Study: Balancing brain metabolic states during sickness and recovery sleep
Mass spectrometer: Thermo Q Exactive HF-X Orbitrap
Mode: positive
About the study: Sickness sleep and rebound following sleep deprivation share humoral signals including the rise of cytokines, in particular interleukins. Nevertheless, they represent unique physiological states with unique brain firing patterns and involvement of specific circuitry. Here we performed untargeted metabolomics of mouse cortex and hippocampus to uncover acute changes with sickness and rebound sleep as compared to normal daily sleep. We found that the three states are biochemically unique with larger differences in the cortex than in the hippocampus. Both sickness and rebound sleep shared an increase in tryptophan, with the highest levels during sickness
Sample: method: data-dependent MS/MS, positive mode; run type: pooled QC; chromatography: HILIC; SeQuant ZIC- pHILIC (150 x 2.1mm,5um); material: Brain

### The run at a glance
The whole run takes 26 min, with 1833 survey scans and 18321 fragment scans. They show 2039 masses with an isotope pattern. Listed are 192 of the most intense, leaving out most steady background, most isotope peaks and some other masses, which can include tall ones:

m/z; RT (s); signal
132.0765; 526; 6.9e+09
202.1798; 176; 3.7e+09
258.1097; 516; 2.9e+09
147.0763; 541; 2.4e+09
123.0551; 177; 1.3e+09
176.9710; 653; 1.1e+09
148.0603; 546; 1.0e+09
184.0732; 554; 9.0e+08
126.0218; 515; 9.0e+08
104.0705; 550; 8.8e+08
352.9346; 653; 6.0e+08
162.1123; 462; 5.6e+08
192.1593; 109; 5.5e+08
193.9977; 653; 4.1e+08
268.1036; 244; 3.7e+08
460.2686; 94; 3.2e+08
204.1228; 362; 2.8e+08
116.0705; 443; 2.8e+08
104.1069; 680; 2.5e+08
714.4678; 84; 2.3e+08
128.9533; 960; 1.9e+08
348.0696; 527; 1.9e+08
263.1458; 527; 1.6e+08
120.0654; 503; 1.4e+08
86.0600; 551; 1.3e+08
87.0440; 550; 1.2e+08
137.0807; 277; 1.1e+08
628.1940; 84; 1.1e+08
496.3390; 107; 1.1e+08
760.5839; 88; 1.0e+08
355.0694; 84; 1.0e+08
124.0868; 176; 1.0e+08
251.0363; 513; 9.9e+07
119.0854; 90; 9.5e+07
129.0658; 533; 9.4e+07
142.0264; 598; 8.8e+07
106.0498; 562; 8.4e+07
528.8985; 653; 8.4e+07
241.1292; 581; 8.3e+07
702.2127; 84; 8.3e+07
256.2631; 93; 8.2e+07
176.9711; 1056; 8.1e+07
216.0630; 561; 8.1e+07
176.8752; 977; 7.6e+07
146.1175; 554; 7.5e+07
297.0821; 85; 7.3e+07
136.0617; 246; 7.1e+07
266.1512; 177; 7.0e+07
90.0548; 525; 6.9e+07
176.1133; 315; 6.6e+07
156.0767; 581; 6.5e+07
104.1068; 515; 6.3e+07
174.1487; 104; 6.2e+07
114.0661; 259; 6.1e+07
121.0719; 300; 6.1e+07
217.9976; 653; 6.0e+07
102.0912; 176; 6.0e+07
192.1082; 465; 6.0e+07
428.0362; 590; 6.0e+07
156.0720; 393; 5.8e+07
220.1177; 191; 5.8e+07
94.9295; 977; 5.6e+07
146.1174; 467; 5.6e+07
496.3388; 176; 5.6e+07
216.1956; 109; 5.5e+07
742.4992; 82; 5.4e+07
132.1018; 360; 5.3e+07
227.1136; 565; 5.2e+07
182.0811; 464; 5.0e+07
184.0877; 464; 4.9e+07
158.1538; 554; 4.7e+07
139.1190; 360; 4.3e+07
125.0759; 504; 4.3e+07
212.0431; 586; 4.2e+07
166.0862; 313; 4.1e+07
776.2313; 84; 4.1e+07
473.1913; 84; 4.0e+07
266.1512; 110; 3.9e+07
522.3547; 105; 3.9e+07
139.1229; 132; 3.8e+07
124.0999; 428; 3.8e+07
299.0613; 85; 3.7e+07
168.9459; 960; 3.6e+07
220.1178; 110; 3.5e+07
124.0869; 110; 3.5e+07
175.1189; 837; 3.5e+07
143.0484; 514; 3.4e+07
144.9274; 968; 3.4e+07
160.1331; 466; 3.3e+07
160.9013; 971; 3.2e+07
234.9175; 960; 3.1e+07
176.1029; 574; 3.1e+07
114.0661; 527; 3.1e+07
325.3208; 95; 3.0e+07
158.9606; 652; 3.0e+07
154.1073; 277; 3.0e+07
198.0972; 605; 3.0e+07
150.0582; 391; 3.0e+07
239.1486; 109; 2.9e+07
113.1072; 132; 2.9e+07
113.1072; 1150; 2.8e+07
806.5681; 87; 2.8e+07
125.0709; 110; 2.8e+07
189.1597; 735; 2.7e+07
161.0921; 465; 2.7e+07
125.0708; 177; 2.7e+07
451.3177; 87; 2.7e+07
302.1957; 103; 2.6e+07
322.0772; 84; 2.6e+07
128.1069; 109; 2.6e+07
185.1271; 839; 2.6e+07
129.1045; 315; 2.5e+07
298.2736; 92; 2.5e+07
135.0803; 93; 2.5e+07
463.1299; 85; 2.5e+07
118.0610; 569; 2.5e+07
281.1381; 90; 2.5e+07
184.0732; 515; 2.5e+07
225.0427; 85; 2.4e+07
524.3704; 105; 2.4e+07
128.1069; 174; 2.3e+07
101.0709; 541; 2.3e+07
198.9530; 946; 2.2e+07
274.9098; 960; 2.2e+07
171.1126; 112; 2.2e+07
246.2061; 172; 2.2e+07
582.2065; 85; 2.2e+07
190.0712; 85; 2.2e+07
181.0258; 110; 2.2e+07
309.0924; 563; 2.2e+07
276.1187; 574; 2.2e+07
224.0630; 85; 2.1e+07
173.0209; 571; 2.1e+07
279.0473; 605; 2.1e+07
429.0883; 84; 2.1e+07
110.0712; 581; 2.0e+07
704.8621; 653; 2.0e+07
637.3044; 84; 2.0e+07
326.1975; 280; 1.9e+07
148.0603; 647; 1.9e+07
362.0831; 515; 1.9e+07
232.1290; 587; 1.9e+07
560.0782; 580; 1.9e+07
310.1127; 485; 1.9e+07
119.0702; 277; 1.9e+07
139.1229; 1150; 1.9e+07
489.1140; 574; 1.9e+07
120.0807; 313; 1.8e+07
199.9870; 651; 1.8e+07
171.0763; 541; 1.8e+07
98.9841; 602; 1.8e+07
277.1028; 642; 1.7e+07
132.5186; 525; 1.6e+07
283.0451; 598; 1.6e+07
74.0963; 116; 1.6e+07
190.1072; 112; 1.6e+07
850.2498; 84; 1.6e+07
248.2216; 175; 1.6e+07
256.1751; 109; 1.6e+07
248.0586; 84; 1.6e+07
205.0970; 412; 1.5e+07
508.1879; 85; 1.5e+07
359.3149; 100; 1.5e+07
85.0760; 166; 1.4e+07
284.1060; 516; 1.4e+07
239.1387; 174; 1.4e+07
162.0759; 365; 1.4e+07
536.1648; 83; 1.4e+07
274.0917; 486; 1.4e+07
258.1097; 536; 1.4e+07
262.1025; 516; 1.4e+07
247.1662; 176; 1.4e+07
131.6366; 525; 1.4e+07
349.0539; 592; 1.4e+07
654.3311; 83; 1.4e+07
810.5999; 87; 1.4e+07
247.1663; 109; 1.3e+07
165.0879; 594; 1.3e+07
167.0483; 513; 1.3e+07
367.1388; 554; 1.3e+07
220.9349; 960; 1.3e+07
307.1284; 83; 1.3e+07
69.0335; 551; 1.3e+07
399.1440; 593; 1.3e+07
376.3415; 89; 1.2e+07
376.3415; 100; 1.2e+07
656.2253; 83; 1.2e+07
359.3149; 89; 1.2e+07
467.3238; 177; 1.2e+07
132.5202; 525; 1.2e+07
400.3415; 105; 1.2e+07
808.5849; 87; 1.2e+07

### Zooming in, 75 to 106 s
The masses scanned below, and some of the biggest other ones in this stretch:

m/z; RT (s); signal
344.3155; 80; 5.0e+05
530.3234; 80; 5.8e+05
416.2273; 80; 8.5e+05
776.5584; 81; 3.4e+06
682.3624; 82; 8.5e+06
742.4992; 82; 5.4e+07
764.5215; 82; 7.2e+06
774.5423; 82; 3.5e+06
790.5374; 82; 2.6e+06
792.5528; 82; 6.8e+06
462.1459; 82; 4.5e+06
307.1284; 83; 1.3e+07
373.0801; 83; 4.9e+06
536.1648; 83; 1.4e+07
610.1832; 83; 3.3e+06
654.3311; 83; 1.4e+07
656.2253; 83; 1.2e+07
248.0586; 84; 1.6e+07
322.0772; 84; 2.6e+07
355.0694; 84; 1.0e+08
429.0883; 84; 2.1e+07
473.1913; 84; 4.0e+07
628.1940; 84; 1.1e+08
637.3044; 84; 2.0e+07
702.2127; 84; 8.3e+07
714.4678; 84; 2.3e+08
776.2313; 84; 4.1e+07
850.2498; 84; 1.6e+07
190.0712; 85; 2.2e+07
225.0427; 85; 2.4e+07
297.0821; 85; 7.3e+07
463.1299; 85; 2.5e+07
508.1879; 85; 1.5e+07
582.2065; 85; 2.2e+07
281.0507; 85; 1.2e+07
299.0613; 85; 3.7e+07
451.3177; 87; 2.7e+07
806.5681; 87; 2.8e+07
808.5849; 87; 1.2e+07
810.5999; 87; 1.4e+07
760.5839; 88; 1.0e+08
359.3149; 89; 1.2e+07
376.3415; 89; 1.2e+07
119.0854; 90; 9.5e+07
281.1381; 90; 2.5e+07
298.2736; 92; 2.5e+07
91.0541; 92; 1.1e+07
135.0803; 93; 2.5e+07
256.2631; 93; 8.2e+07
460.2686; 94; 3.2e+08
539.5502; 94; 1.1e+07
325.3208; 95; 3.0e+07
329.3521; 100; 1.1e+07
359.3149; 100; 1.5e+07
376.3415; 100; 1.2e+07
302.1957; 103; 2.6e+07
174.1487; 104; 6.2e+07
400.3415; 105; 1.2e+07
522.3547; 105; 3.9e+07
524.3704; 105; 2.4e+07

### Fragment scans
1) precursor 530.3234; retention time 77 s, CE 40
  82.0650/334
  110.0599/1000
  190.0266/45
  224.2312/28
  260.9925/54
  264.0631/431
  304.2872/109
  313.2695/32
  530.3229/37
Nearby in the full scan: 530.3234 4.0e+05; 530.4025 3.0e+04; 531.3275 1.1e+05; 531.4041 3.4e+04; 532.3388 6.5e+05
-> By mass alone: 110.0599 C6H8NO+, 82.0650 C5H8N+.

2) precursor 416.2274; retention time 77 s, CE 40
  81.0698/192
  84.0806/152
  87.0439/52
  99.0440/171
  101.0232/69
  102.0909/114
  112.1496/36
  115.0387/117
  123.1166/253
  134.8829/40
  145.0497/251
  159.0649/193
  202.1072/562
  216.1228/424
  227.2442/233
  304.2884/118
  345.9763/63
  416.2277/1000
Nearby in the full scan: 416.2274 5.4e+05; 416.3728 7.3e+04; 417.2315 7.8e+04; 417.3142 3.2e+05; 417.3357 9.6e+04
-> Likely formula C20H33NO8 ([M+H]+, ion C20H34NO8+).

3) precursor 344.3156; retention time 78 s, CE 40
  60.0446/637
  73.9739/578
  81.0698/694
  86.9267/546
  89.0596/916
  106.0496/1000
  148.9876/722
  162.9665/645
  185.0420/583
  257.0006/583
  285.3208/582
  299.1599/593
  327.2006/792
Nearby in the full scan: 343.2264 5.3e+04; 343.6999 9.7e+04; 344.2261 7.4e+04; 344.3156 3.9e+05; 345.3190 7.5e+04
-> Ion formula C20H42NO3+; adduct and structure open. Much of the strong signal is not assigned to this ion.

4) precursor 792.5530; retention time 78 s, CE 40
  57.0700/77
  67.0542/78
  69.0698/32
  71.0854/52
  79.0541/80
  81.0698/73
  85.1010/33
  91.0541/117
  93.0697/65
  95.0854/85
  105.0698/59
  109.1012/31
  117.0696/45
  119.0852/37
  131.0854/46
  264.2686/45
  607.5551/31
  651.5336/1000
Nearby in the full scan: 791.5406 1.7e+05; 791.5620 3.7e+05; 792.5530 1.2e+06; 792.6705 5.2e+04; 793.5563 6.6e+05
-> Level 3: PE 40:6 | C45H78NO8P | [M+H]+.

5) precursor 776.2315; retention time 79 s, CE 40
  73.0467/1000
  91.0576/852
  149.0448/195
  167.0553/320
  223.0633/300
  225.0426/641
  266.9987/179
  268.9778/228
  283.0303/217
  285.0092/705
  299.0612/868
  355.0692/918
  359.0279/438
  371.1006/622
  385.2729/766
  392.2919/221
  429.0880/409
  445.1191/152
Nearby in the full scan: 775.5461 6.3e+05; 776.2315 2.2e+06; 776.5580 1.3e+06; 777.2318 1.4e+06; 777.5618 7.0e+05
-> Unknown.

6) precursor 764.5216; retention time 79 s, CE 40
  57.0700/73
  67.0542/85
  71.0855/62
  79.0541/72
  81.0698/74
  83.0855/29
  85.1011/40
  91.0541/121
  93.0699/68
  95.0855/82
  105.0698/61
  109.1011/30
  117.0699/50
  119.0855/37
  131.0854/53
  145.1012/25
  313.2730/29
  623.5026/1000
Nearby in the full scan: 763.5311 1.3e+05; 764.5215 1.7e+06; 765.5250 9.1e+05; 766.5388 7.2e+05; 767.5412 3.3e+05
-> Lipid: PE 38:6 (C43H74NO8P, [M+H]+).

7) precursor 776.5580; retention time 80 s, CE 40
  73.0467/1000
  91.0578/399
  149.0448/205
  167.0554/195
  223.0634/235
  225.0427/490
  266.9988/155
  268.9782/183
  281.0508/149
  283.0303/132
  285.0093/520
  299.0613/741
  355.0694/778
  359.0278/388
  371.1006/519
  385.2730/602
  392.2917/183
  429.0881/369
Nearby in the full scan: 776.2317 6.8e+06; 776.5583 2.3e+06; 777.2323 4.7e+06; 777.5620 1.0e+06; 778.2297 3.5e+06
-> Not annotated. The spectrum may be mixed.

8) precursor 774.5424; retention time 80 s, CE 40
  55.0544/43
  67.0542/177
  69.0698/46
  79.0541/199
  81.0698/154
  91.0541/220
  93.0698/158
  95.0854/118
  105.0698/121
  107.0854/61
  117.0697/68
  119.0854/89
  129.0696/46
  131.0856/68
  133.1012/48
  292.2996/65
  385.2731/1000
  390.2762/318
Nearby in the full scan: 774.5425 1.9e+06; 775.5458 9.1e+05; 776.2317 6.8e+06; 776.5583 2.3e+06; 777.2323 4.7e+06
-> Ion formula C45H77NO7P+; adduct and structure open. Likely class: Glycerophospholipids.

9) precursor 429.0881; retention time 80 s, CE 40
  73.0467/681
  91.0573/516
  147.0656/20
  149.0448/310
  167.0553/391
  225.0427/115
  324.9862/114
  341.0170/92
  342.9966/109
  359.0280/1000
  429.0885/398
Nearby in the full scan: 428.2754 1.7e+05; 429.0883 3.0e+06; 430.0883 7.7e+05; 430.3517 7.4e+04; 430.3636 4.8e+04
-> Reads as siloxane background ion.

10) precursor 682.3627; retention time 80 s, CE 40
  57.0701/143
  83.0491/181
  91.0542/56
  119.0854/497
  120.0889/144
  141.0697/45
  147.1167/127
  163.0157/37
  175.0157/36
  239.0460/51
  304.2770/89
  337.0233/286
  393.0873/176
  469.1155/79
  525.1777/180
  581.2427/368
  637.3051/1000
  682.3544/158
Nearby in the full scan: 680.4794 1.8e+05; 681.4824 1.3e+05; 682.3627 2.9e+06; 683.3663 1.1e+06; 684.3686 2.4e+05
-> Mass differences fit C2H7N to 637.3051. By mass alone: 147.1167 C11H15+, 119.0854 C9H11+, 91.0542 C7H7+, 83.0491 C5H7O+, 57.0701 C4H9+.

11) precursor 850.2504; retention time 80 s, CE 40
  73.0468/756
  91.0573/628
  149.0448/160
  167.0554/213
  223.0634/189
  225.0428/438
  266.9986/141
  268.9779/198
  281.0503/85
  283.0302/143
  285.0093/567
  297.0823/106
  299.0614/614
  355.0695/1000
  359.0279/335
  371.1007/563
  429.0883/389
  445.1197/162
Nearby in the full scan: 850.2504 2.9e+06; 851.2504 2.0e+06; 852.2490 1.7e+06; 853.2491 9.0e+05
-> Reads as siloxane background ion.

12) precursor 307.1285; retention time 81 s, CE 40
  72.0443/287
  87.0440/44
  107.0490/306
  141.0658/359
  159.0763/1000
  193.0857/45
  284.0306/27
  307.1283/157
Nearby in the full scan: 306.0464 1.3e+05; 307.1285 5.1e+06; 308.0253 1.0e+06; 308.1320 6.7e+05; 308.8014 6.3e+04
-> Formula only (level 4): ion C15H19N2O5+; adduct uncertain.

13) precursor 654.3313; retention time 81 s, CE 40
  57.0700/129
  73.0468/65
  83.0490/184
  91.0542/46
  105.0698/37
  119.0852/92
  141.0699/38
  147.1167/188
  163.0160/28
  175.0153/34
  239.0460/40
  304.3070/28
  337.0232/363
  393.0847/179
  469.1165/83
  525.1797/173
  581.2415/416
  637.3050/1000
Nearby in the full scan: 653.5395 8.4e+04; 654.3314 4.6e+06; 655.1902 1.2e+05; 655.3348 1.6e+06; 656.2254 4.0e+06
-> Mass differences fit NH3 to 637.3050. [M+NH4]+ of C33H50O8P2; best candidate, uncertain: CC(C)(C)c1ccc(OP2(=O)OCC3(CO2)COP(=O)(Oc2ccc(C(C)(C)C)cc2C(C)(C)C)OC3)c(C(C)(C)C)c1.
Chance of each structure for C33H50O8P2 [M+NH4]+:
- CC(C)(C)c1ccc(OP2(=O)OCC3(CO2)COP(=O)(Oc2ccc(C(C)(C)C)cc2C(C)(C)C)OC3)c(C(C)(C)C)c1, p=51%
- something else, p=49%

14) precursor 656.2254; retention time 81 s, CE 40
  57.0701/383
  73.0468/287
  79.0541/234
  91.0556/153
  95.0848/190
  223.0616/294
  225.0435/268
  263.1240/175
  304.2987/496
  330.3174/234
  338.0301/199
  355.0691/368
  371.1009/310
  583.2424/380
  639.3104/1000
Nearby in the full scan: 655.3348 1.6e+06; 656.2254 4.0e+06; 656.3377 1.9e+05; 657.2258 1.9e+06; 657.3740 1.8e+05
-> By mass alone: 79.0541 C6H7+, 57.0701 C4H9+.

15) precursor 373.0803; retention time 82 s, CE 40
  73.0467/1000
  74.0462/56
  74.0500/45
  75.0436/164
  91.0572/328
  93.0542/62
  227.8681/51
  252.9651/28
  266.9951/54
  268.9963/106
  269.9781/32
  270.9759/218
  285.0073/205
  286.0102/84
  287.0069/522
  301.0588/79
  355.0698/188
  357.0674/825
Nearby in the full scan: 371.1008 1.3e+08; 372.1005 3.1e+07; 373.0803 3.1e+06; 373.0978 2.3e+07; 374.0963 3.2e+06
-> Reads as siloxane background ion. The spectrum may be mixed.

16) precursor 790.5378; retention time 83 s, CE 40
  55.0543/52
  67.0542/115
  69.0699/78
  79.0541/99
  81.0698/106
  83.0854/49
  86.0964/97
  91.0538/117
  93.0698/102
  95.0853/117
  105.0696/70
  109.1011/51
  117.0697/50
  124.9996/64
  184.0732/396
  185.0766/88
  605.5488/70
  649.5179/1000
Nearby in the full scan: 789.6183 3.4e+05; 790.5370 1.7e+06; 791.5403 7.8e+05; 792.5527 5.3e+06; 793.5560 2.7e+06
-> Ion formula C45H77NO8P+; adduct and structure open. Likely class: Glycerophospholipids.

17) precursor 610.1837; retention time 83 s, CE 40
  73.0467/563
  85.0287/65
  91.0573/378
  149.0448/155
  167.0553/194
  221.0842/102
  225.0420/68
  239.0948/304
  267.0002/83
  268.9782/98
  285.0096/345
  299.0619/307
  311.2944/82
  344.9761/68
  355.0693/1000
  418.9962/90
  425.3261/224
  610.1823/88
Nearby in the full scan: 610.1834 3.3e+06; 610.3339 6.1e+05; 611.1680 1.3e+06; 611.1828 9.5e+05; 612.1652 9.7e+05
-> Reads as siloxane background ion.

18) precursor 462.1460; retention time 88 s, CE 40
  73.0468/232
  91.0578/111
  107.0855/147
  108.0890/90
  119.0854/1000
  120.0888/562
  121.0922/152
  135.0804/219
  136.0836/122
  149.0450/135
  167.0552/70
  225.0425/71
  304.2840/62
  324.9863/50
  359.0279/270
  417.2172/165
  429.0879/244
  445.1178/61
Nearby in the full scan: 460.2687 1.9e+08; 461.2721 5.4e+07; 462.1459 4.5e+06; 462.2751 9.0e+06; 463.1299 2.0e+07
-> Reads as siloxane background ion. The spectrum may be mixed.

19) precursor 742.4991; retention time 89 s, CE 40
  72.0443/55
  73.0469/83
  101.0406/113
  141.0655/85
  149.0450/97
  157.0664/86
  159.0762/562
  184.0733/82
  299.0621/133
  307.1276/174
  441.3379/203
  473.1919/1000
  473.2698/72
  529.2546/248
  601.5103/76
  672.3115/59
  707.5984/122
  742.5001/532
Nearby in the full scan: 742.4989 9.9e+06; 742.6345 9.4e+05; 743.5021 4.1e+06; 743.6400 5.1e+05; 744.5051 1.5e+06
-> By mass alone: 159.0762 C6H11N2O3+, 141.0655 C6H9N2O2+, 72.0443 C3H6NO+.

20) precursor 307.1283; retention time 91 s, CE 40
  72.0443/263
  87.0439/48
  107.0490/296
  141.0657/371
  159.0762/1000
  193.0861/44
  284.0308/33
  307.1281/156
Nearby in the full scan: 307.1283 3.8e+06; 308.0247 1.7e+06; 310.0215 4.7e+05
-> By mass alone: 159.0762 C6H11N2O3+, 141.0657 C6H9N2O2+, 107.0490 C7H7O+, 72.0443 C3H6NO+. Tentative formulas, best first: C15H19N2O5+, score 0.86. Top candidate: [M+H]+ of C15H18N2O5. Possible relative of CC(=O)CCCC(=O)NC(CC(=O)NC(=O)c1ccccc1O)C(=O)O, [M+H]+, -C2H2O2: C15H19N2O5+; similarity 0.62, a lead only.

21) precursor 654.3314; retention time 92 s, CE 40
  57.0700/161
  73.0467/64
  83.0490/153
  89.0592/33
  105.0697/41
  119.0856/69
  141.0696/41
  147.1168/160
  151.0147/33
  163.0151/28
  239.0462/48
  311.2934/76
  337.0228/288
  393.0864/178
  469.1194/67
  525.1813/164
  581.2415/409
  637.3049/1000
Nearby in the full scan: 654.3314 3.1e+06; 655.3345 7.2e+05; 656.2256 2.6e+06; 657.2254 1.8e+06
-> Mass differences fit NH3 to 637.3049. [M+NH4]+ of C33H50O8P2; best candidate, uncertain: CC(C)(C)c1ccc(OP2(=O)OCC3(CO2)COP(=O)(Oc2ccc(C(C)(C)C)cc2C(C)(C)C)OC3)c(C(C)(C)C)c1.
Chance of each structure for C33H50O8P2 [M+NH4]+:
- CC(C)(C)c1ccc(OP2(=O)OCC3(CO2)COP(=O)(Oc2ccc(C(C)(C)C)cc2C(C)(C)C)OC3)c(C(C)(C)C)c1, p=64%
- something else, p=36%

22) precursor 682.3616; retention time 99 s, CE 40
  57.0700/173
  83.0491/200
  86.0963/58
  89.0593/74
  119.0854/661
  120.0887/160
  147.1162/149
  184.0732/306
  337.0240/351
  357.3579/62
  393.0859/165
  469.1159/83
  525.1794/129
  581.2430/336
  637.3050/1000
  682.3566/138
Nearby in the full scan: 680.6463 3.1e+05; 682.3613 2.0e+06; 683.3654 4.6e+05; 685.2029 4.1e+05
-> Mass differences fit C2H7N to 637.3050. By mass alone: 147.1162 C11H15+, 119.0854 C9H11+, 89.0593 C4H9O2+, 83.0491 C5H7O+, 57.0700 C4H9+.

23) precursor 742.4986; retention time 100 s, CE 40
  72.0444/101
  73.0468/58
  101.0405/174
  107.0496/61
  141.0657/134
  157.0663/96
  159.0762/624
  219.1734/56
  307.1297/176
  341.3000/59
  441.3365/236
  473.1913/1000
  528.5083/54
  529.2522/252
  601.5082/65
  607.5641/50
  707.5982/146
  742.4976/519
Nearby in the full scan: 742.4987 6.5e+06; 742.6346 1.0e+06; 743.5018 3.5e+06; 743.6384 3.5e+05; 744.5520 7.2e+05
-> By mass alone: 159.0762 C6H11N2O3+, 141.0657 C6H9N2O2+, 107.0496 C7H7O+, 72.0444 C3H6NO+.

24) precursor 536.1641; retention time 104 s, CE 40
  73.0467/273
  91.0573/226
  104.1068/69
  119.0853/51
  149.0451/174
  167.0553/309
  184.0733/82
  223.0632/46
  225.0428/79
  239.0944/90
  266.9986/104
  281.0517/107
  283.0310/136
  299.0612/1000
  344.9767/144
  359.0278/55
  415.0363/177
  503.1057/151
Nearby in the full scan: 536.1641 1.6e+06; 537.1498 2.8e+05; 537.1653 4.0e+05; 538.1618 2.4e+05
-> By mass alone: 119.0853 C9H11+, 104.1068 C5H14NO+.

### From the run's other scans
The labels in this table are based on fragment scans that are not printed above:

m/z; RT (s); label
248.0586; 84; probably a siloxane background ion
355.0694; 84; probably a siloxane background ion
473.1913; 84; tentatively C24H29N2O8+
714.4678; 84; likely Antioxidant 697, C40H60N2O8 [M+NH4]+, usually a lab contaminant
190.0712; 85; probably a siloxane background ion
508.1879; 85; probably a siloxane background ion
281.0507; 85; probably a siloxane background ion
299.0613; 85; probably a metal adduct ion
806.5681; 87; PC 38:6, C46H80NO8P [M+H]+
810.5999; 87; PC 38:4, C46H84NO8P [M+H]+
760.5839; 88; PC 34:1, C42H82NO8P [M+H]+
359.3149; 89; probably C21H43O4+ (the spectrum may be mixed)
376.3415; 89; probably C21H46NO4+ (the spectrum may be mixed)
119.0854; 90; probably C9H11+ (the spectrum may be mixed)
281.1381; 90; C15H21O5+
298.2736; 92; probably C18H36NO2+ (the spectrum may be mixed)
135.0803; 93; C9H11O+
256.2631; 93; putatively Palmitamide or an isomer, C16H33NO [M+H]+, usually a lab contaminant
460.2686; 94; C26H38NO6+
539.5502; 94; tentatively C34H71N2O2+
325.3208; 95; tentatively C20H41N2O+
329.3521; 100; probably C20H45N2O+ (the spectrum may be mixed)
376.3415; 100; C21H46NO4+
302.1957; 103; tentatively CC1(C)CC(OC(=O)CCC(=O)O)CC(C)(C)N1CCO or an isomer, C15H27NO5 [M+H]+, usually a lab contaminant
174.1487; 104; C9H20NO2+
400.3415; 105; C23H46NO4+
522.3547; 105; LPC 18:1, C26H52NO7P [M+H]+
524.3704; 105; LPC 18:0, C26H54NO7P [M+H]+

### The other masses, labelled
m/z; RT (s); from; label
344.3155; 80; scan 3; probably C20H42NO3+ (the spectrum may be mixed)
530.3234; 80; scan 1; no label
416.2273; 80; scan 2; probably C20H33NO8 [M+H]+
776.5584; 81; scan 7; no label
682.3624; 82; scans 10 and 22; no label
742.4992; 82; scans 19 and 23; no label
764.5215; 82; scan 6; PE 38:6, C43H74NO8P [M+H]+
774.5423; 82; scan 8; C45H77NO7P+
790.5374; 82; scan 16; C45H77NO8P+
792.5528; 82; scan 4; PE 40:6, C45H78NO8P [M+H]+
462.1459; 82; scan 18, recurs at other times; probably a siloxane background ion (perhaps background, or a peak's tail)
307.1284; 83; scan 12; C15H19N2O5+
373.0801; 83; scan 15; probably a siloxane background ion
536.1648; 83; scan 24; no label
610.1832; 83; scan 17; probably a siloxane background ion
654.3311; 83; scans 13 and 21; tentatively CC(C)(C)c1ccc(OP2(=O)OCC3(CO2)COP(=O)(Oc2ccc(C(C)(C)C)cc2C(C)(C)C)OC3)c(C(C)(C)C)c1, C33H50O8P2 [M+NH4]+, usually a lab contaminant
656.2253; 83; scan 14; no label
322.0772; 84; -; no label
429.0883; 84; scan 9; probably a siloxane background ion
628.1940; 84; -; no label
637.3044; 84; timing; probably [M+H]+ of the molecule that gives 654.3311 (C33H50O8P2), usually a lab contaminant
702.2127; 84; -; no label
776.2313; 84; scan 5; no label
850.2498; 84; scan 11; probably a siloxane background ion
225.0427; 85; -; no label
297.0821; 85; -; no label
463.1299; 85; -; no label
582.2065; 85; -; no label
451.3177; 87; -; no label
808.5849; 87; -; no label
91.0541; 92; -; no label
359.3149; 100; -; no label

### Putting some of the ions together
- At 83 s, 2 masses probably come from one molecule, tentatively CC(C)(C)c1ccc(OP2(=O)OCC3(CO2)COP(=O)(Oc2ccc(C(C)(C)C)cc2C(C)(C)C)OC3)c(C(C)(C)C)c1 (C33H50O8P2), usually a lab contaminant: 654.3311 [M+NH4]+ and 637.3044 [M+H]+.